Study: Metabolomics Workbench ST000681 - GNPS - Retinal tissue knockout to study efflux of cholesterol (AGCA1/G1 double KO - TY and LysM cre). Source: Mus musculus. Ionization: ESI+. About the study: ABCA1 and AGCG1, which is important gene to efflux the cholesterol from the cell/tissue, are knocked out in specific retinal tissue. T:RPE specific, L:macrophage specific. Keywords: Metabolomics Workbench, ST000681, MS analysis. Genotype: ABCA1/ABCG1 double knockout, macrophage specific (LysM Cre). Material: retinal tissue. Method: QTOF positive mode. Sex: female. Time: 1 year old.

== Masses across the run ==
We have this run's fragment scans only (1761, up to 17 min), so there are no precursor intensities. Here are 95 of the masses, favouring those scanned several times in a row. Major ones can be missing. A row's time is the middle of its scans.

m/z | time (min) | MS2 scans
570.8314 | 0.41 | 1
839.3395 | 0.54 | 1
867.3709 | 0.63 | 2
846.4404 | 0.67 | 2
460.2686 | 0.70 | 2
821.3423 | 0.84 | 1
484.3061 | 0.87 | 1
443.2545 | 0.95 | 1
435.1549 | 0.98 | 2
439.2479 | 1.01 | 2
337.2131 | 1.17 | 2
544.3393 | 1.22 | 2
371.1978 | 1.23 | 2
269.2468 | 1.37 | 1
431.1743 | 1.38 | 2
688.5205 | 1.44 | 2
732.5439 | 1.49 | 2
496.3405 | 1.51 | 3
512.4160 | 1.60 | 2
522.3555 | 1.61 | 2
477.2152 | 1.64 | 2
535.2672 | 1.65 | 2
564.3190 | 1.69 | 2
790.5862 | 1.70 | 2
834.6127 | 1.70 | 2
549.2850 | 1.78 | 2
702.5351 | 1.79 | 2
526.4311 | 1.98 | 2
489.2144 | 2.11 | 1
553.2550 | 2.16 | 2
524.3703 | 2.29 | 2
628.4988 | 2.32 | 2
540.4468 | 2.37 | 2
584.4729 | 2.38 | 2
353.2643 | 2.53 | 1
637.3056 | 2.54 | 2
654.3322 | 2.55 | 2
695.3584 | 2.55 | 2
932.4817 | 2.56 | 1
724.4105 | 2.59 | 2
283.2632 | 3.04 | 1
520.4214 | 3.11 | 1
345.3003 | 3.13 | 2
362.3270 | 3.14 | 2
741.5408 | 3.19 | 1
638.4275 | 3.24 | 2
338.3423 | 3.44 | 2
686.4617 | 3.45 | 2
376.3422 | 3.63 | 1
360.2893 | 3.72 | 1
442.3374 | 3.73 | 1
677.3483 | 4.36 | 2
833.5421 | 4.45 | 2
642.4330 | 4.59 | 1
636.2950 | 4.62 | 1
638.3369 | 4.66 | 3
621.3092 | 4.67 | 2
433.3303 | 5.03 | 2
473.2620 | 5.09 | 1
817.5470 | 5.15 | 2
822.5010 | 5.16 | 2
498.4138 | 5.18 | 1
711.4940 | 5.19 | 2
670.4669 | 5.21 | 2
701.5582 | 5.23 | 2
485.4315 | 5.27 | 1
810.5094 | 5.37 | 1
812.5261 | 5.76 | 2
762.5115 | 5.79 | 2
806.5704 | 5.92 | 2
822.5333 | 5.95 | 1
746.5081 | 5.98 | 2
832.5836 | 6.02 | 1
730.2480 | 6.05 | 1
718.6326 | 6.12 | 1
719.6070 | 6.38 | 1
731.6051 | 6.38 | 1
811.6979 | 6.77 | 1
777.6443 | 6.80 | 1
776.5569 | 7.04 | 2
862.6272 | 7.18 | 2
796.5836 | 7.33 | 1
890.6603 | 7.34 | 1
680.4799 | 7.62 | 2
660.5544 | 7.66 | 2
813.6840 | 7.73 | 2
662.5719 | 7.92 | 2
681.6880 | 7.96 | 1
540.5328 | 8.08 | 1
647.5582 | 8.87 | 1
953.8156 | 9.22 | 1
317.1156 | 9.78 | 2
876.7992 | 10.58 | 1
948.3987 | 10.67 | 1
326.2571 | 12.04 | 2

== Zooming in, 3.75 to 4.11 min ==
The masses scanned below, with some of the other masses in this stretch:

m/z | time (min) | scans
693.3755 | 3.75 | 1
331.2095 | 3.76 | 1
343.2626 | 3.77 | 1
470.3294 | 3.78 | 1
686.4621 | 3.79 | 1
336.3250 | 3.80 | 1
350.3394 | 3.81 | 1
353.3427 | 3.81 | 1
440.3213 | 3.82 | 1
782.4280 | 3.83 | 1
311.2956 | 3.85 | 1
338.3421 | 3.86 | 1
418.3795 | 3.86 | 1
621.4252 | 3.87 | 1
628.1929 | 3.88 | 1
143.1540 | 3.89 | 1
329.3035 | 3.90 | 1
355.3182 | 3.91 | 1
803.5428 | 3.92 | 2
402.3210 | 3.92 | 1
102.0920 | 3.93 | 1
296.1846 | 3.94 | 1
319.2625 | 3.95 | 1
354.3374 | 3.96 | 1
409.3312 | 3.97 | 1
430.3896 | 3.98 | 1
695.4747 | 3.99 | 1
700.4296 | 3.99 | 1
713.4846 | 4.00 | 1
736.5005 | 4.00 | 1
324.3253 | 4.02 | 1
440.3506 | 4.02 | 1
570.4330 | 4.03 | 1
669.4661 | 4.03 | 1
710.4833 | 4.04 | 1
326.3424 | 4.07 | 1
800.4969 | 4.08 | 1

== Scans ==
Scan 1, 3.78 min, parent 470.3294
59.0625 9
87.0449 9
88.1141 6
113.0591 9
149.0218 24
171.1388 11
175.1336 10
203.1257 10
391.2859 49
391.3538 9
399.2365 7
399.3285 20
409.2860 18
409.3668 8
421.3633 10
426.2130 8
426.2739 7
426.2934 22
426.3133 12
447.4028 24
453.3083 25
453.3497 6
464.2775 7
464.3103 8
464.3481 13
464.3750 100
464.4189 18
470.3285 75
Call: By mass alone: 171.1388 C10H19O2+, 87.0449 C4H7O2+.

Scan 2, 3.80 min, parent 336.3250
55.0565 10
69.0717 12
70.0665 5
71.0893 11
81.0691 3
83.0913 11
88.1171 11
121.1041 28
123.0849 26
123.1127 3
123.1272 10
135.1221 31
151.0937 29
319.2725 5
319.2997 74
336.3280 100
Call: Tentative composition C22H42NO+.

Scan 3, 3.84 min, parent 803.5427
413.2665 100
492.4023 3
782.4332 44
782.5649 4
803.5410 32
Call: Tentative composition C48H76NaO8+. (p = 0.77). Class: Steroids and steroid derivatives.
Annotated peaks: 413.2665 C24H38NaO4+ | 803.5410 C48H76NaO8+ (precursor)

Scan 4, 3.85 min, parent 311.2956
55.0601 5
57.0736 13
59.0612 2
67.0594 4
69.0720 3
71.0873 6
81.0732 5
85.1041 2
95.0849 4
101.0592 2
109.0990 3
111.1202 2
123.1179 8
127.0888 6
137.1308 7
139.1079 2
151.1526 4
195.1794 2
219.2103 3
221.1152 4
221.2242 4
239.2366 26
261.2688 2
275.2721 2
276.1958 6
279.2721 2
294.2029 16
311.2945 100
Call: The ion is C20H39O2+. This scan alone may not settle the call.

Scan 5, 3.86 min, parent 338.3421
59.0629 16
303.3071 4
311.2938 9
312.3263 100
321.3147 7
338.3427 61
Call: Tentatively the lipid FA 22:1 amide (C22H43NO, [M+H]+). This scan alone may not settle the call. (p = 0.51).
Annotated peaks: 312.3263 C20H42NO+ (C2H2 lost) | 321.3147 C22H41O+ (NH3 lost) | 338.3427 C22H44NO+ (precursor)

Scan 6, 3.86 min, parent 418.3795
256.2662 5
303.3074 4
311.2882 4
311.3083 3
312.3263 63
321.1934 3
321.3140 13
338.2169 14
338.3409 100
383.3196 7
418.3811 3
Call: Ranked ion formulas (unconfirmed): C26H48N3O+, score 0.34.

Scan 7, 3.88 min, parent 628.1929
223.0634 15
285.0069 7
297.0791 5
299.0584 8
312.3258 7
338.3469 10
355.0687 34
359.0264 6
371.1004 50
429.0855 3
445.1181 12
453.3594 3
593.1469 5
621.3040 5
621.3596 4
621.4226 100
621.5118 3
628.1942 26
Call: Likely siloxane background ion. This scan alone may not settle the call. (p = 0.93)

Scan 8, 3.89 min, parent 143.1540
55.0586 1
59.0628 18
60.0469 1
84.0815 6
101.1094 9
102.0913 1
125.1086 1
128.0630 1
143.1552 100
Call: Tentative composition C8H19N2+. The call may need more than this one scan.

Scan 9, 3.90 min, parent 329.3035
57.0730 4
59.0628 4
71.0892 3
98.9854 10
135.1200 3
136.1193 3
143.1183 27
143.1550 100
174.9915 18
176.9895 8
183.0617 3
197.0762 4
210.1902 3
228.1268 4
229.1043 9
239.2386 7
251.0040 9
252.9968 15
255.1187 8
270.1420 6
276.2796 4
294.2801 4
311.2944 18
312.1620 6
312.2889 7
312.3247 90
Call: Tentative composition C20H41O3+.

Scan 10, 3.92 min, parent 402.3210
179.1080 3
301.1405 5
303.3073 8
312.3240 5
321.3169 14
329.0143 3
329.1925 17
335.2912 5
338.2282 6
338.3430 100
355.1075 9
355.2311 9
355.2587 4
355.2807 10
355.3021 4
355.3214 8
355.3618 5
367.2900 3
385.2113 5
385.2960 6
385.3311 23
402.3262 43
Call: Tentative composition C22H44NO5+.

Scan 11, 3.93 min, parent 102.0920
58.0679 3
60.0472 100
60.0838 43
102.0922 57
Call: Tentative composition C5H12NO+.

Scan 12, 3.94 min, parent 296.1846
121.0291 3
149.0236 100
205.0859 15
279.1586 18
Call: [M+NH4]+ of C16H22O4; probably Dibutyl phthalate, CCCCOC(=O)c1ccccc1C(=O)OCCCC or a near isomer. (p = 0.90). Class: Benzene and substituted derivatives.
Annotated peaks: 149.0236 C8H5O3+ | 279.1586 C16H23O4+ (NH3 lost)
Ranked candidates for C16H22O4 [M+NH4]+: Dibutyl phthalate, CCCCOC(=O)c1ccccc1C(=O)OCCCC, p=0.45 | Diisobutyl phthalate, CC(C)COC(=O)c1ccccc1C(=O)OCC(C)C, p=0.03 | other, p=0.52

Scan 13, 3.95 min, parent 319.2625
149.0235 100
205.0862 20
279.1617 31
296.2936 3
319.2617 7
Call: Tentative composition C21H35O2+. Much of the strong signal is not assigned to this ion.

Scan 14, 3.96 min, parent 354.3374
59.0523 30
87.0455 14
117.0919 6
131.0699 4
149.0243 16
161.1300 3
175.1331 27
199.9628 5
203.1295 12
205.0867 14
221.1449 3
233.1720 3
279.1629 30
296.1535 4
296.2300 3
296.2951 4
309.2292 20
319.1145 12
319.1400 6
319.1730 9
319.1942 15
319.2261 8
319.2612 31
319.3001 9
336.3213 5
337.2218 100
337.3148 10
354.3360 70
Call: Tentative composition C22H44NO2+. The call may need more than this one scan. Much of the strong signal is not assigned to this ion.

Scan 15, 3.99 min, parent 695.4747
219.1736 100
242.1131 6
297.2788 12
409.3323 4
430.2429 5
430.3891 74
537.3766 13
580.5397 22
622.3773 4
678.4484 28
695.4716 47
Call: Tentative composition C40H63N4O6+. (p = 0.51).
Annotated peaks: 242.1131 C10H16N3O4+ | 297.2788 C19H37O2+ | 430.3891 C25H52NO4+ | 537.3766 C38H49O2+ | 678.4484 C40H60N3O6+ (NH3 lost) | 695.4716 C40H63N4O6+ (precursor)

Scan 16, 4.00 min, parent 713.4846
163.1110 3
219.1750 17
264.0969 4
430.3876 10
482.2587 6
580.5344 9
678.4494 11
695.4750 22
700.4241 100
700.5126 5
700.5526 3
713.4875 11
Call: Precursor loses H2O to 695.4750, H2O + NH3 to 678.4494.

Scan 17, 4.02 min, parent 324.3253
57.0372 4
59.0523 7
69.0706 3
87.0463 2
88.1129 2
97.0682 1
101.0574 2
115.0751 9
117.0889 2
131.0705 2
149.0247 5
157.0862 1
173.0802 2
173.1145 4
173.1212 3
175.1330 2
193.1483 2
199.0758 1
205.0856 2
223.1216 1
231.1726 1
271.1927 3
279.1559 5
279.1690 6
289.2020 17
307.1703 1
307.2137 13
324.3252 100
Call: By mass alone: 88.1129 C5H14N+, 69.0706 C5H9+.

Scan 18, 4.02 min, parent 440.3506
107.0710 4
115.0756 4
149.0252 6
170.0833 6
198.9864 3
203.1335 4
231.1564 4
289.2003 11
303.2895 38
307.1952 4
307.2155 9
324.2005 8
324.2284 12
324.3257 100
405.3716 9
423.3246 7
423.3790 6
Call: Ranked ion formulas (unconfirmed): C24H46N3O4+, score 0.40.

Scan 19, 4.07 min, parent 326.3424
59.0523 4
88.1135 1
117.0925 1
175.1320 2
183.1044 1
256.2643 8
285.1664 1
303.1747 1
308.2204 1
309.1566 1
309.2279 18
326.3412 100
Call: Likely formula C21H43NO ([M+H]+, ion C21H44NO+).

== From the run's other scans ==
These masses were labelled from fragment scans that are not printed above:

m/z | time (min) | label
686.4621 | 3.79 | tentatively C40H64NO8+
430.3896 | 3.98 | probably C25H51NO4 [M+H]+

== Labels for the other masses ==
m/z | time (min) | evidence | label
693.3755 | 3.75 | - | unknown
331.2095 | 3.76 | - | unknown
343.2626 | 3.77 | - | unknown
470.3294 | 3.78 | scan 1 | unknown
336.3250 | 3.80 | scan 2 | tentatively C22H42NO+
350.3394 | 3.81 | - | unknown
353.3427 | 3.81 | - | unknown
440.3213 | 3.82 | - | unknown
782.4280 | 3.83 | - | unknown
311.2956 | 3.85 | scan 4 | probably C20H39O2+
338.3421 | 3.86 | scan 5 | tentatively FA 22:1 amide, C22H43NO [M+H]+, usually a lab contaminant
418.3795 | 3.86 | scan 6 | unknown
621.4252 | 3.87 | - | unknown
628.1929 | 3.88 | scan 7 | probably a siloxane background ion
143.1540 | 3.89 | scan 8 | tentatively C8H19N2+
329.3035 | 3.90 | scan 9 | tentatively C20H41O3+
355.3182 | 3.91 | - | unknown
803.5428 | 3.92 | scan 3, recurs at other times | tentatively C48H76NaO8+ (perhaps background, or a peak's tail)
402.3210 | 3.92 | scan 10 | tentatively C22H44NO5+
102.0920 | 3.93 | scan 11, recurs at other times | tentatively C5H12NO+ (perhaps background, or a peak's tail)
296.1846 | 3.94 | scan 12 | likely Dibutyl phthalate or an isomer, C16H22O4 [M+NH4]+, usually a lab contaminant
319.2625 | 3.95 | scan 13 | tentatively C21H35O2+ (the spectrum may be mixed)
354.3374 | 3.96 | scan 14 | tentatively C22H44NO2+ (the spectrum may be mixed)
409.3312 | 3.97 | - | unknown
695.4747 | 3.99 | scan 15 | tentatively C40H63N4O6+
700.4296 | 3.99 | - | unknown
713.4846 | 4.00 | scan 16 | unknown
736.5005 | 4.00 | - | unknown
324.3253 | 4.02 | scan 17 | unknown
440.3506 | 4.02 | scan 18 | unknown
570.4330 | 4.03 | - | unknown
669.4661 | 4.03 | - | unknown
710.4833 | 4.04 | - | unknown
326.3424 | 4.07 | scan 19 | probably C21H43NO [M+H]+
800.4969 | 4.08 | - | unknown